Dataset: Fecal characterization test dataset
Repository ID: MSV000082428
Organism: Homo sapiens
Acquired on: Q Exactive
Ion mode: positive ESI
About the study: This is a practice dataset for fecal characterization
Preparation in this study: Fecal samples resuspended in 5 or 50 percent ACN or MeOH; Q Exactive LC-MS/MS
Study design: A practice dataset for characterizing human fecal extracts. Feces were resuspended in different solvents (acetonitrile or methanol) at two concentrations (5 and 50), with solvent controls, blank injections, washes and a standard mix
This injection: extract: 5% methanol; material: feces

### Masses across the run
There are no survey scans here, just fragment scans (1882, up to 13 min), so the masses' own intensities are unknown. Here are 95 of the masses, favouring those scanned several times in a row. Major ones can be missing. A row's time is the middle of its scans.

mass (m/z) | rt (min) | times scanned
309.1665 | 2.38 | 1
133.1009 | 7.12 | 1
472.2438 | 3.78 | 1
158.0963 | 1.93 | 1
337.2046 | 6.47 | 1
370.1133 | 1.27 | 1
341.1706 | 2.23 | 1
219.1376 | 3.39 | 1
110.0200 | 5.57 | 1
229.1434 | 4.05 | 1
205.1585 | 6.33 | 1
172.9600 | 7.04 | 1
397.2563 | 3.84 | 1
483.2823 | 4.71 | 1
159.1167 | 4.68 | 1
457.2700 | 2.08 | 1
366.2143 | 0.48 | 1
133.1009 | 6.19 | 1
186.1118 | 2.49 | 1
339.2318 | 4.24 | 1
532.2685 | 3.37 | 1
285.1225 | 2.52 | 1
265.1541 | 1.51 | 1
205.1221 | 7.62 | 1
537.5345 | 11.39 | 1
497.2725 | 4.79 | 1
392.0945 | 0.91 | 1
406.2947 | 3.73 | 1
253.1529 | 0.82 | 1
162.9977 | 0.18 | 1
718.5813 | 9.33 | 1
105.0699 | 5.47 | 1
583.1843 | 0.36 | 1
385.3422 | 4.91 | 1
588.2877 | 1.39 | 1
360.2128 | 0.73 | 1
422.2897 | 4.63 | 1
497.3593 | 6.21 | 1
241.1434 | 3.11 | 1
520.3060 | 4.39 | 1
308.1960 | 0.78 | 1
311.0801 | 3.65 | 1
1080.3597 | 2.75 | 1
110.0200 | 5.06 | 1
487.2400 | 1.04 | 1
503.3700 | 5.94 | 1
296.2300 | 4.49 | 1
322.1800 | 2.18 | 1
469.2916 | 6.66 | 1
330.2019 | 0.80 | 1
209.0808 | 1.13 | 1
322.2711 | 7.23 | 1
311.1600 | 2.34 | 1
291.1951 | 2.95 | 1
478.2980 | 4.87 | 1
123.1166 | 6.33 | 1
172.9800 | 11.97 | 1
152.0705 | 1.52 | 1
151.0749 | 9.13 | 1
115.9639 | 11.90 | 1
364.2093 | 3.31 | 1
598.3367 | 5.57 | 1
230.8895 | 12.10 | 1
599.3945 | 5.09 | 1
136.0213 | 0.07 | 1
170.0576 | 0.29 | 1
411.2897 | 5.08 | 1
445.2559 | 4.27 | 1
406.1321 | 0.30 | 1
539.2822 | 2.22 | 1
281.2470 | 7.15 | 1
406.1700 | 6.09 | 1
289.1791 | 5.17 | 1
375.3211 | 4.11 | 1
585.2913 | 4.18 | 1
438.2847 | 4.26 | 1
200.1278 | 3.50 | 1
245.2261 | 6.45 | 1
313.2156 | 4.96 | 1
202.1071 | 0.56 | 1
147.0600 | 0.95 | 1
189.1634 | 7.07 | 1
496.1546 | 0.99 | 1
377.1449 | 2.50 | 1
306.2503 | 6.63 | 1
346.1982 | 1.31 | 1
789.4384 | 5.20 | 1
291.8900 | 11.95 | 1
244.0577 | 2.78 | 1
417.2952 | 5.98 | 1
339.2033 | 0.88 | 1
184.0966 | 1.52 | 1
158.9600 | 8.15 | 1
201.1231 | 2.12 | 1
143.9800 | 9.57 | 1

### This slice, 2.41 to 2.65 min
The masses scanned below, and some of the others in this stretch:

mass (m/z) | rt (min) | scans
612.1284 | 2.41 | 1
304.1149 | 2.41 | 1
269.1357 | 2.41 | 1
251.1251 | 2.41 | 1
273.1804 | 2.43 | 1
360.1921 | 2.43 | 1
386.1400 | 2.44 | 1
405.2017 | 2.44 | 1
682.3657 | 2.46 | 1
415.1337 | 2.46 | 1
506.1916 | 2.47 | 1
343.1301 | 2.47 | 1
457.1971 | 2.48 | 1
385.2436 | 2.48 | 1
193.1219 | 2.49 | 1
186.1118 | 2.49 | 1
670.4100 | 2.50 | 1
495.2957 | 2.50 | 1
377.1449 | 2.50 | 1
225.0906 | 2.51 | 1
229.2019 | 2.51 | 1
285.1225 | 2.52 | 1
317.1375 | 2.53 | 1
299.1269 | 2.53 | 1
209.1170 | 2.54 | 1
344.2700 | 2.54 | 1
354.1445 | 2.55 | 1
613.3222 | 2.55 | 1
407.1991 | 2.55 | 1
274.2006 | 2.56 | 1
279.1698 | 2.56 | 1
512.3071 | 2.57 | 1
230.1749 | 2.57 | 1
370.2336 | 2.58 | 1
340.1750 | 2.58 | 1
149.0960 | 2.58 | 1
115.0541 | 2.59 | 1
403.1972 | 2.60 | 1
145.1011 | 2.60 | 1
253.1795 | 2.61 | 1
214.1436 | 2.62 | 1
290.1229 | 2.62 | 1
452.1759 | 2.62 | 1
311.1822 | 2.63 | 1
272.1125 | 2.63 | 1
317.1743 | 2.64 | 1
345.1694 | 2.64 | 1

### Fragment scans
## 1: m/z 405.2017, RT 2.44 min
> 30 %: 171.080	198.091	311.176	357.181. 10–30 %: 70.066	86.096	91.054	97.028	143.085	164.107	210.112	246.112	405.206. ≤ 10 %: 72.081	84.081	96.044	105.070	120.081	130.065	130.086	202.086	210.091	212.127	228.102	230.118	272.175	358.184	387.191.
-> Assigned product ions: 357.181 C20H25N2O4+, 311.176 C19H23N2O2+, 198.091 C13H12NO+, 171.080 C12H11O+. The ion is C21H29N2O6+. Likely class: Carboxylic acids and derivatives.

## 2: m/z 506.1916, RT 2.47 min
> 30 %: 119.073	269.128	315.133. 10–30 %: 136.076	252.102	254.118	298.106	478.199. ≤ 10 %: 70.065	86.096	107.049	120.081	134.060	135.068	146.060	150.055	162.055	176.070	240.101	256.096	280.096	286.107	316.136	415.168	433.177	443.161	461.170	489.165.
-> Fragment formulas: 315.133 C17H19N2O4+, 269.128 C16H17N2O2+. C27H28N3O7+; most likely C27H27N3O7 as [M+H]+. No structure assigned. Likely class: Carboxylic acids and derivatives.
Candidates for C27H27N3O7 [M+H]+, with the chance of each: NC1Cc2ccc(O)c(c2)Oc2ccc(cc2)CC(C(=O)O)NC(=O)C(Cc2ccc(O)cc2)NC1=O (in silico), p=0.14; NC1Cc2ccc(cc2)Oc2cc(ccc2O)CC(C(=O)O)N=C(O)C(Cc2ccc(O)cc2)N=C1O (in silico), p=0.03; not listed, p=0.83

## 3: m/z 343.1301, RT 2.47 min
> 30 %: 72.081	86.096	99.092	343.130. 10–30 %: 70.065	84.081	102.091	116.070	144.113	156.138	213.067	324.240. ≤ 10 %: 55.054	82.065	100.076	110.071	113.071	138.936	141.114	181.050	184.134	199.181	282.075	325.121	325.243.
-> Low-mass fragments fit 156.138 C9H18NO+, 99.092 C5H11N2+, 86.096 C5H12N+, 72.081 C4H10N+, 70.065 C4H8N+.

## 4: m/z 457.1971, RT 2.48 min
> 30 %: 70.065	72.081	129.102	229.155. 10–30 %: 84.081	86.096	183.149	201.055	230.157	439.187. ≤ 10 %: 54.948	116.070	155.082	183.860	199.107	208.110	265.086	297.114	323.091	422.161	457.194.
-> Ranked ion formulas (unconfirmed): C24H29N2O7+, score 0.63. Top candidate: [M+H]+ of C24H28N2O7. If C24H29N2O7+: assigned ions: 229.155 C11H21N2O3+, 129.102 C6H13N2O+, 86.096 C5H12N+, 84.081 C5H10N+, 72.081 C4H10N+, 70.065 C4H8N+. Losses from the precursor: H2O to 439.187.

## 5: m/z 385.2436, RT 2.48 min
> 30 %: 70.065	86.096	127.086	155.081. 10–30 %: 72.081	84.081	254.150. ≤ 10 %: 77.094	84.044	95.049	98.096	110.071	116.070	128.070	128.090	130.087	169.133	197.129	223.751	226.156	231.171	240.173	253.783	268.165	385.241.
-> Peaks explained: 254.150 C12H20N3O3+, 155.081 C7H11N2O2+, 127.086 C6H11N2O+, 86.096 C5H12N+, 72.081 C4H10N+, 70.065 C4H8N+. C18H33N4O5+; most likely C18H32N4O5 as [M+H]+. No structure assigned. Likely class: Polypeptides.
Candidates for C18H32N4O5 [M+H]+, with the chance of each: CCC(C)C(NC(=O)C1CCCN1C(=O)CN)C(=O)NC(C(=O)O)C(C)C (in silico), p=0.13; CC(C)CC(NC(=O)C1CCCN1C(=O)CN)C(=O)NC(C(=O)O)C(C)C (in silico), p=0.03; not listed, p=0.84

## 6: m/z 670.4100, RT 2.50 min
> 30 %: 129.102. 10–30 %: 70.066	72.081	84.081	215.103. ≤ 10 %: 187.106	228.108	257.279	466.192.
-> Low-mass fragments fit 129.102 C6H13N2O+, 84.081 C5H10N+, 72.081 C4H10N+, 70.066 C4H8N+.

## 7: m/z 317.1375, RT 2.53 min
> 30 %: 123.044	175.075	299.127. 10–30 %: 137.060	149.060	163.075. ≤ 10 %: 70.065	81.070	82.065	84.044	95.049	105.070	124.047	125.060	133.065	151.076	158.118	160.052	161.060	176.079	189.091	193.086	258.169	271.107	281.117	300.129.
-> Assigned product ions: 299.127 C18H19O4+, 175.075 C11H11O2+, 123.044 C7H7O2+. The ion is C18H21O5+.

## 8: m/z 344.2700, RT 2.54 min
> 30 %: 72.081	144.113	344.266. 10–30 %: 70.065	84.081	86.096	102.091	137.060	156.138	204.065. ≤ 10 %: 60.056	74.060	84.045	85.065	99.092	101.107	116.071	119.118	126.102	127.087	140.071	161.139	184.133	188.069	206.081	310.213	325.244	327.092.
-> Low-mass fragments fit 156.138 C9H18NO+, 144.113 C6H14N3O+, 102.091 C5H12NO+, 86.096 C5H12N+, 72.081 C4H10N+.

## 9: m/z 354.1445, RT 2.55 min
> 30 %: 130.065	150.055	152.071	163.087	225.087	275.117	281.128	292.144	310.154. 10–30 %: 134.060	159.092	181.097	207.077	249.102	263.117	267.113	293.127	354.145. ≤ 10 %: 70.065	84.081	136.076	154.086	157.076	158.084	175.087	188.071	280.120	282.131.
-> Assigned product ions: 152.071 C8H10NO2+, 150.055 C8H8NO2+, 130.065 C9H8N+. C19H20N3O4+; most likely C19H19N3O4 as [M+H]+. No structure assigned.
Candidates for C19H19N3O4 [M+H]+, with the chance of each: Cc1ncc(CO)c(C2NC(C(=O)O)Cc3c2[nH]c2ccccc32)c1O, p=0.46; Cc1ncc(CO)c(C=NC(Cc2c[nH]c3ccccc23)C(=O)O)c1O, p=0.09; O=C(O)C1=CC(=CC=NC(Cc2c[nH]c3ccccc23)C(=O)O)CCN1, p=0.03; not listed, p=0.42

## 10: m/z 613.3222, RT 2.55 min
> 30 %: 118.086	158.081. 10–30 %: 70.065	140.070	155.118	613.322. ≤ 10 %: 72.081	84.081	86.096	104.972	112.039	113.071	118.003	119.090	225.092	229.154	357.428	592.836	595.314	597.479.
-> Ranked ion formulas (unconfirmed): C32H45N4O8+, score 0.37. Low-mass fragments fit 158.081 C7H12NO3+, 155.118 C8H15N2O+, 140.070 C7H10NO2+, 118.086 C5H12NO2+, 70.065 C4H8N+.

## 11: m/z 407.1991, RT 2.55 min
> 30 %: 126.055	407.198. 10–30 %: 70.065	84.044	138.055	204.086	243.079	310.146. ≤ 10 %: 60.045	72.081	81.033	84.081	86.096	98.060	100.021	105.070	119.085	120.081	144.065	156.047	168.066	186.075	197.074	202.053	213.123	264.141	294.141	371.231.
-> Ranked ion formulas (unconfirmed): C21H31N2O4S+, score 0.33. Low-mass fragments fit 144.065 C6H10NO3+, 138.055 C7H8NO2+, 126.055 C6H8NO2+, 84.044 C4H6NO+, 70.065 C4H8N+.

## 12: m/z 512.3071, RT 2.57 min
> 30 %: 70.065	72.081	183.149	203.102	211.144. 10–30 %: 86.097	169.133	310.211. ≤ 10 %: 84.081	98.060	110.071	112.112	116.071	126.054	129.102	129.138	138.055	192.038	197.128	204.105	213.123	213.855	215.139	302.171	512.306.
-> Fragments: 211.144 C11H19N2O2+, 203.102 C8H15N2O4+, 72.081 C4H10N+, 70.065 C4H8N+. C24H42N5O7+; most likely C24H41N5O7 as [M+H]+. No structure assigned.
Candidates for C24H41N5O7 [M+H]+, with the chance of each: CC(C)CC(N)C(=O)N1CCCC1C(=O)NC(C(=O)N1CCCC1C(=O)NC(CO)C(=O)O)C(C)C (in silico), p=0.12; not listed, p=0.88

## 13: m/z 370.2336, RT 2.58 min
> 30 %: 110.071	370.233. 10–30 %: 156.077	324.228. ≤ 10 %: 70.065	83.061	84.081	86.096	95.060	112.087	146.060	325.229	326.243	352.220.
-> Peaks explained: 324.228 C17H30N3O3+, 156.077 C6H10N3O2+, 110.071 C5H8N3+, 95.060 C5H7N2+. Ion formula probably C18H32N3O5+.

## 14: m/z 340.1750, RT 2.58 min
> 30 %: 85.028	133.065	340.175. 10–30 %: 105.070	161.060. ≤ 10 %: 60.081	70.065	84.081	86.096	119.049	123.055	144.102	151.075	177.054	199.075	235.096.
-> Fragment formulas: 133.065 C9H9O+, 85.028 C4H5O2+. The ion is C17H26NO6+.

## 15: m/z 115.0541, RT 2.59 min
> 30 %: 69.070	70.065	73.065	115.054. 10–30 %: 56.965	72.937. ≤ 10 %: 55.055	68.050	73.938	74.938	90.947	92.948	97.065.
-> Unassigned.

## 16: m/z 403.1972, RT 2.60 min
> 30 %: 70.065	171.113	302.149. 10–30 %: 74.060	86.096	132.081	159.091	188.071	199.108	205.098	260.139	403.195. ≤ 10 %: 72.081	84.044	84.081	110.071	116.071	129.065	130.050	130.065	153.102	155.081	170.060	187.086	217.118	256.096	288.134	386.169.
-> Fragment formulas: 302.149 C16H20N3O3+, 188.071 C11H10NO2+, 171.113 C8H15N2O2+, 70.065 C4H8N+. [M+H]+ of C20H26N4O5; a weak lead is CC(O)C(N)C(=O)NC(Cc1c[nH]c2ccccc12)C(=O)N1CCCC1C(=O)O or something close to it. Likely class: Carboxylic acids and derivatives.
Candidates for C20H26N4O5 [M+H]+, with the chance of each: CC(O)C(N)C(=O)NC(Cc1c[nH]c2ccccc12)C(=O)N1CCCC1C(=O)O, p=0.35; CC(O)C(N)C(=O)N1CCCC1C(=O)NC(Cc1c[nH]c2ccccc12)C(=O)O, p=0.04; not listed, p=0.61

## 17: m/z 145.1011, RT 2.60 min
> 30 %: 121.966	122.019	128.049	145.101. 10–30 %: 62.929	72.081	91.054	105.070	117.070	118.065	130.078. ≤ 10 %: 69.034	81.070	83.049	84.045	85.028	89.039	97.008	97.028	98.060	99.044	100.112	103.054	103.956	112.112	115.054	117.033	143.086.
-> Fragment formulas: 117.070 C9H9+, 105.070 C8H9+, 103.054 C8H7+, 91.054 C7H7+, 81.070 C6H9+. Ion formula probably C11H13+.

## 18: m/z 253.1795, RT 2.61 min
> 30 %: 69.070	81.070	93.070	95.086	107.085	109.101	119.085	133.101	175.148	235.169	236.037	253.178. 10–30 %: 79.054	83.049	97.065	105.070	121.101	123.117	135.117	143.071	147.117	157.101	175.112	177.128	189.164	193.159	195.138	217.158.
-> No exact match. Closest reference: b-Caryophyllene oxide, C=C1CCC2OC2(C)CCC2C1CC2(C)C ([M+H]+ 221.1900), shifted by +31.9898 (+O2). Ion C15H25O3+, neutral C15H24O3. The scaffold is a hypothesis.

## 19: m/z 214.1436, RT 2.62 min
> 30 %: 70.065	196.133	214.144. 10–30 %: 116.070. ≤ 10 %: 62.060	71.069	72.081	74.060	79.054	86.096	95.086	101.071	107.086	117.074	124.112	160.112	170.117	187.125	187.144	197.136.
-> Assigned ions: 196.133 C11H18NO2+, 170.117 C9H16NO2+, 124.112 C8H14N+, 116.070 C5H10NO2+, 86.096 C5H12N+, 70.065 C4H8N+. The ion is C11H20NO3+.

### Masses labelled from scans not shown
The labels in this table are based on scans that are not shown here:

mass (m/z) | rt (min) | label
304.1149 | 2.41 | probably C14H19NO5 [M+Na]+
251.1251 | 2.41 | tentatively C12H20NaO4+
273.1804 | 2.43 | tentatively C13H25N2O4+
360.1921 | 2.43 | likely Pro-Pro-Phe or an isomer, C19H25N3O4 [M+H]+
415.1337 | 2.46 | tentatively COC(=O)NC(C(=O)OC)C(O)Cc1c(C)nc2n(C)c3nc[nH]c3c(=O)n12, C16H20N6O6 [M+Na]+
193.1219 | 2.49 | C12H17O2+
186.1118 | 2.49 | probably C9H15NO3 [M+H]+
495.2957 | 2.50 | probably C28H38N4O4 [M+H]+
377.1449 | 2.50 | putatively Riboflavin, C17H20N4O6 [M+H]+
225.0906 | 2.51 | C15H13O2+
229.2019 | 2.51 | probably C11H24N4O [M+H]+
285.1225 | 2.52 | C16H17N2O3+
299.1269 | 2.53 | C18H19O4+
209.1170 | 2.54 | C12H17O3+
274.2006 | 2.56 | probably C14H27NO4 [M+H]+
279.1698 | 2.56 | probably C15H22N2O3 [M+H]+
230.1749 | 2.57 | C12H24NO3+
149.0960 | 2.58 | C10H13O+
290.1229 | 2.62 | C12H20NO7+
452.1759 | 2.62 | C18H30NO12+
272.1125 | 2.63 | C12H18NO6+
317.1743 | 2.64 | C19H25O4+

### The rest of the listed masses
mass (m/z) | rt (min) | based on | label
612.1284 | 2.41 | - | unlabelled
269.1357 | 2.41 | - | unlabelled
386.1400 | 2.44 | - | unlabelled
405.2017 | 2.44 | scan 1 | C21H29N2O6+
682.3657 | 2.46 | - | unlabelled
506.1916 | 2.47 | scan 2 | probably C27H27N3O7 [M+H]+
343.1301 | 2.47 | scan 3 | unlabelled
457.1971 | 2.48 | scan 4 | unlabelled
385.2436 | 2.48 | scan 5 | probably C18H32N4O5 [M+H]+
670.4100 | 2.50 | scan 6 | unlabelled
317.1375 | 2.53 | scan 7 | C18H21O5+
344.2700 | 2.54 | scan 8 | unlabelled
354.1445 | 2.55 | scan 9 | probably C19H19N3O4 [M+H]+
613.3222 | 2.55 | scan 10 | unlabelled
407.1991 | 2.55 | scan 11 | unlabelled
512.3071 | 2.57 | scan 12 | probably C24H41N5O7 [M+H]+
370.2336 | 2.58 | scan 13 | tentatively C18H32N3O5+
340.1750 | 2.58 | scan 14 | C17H26NO6+
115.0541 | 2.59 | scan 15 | unlabelled
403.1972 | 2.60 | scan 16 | tentatively CC(O)C(N)C(=O)NC(Cc1c[nH]c2ccccc12)C(=O)N1CCCC1C(=O)O or an isomer, C20H26N4O5 [M+H]+
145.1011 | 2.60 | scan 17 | tentatively C11H13+
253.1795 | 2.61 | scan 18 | probably C15H24O3 [M+H]+
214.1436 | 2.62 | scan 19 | C11H20NO3+
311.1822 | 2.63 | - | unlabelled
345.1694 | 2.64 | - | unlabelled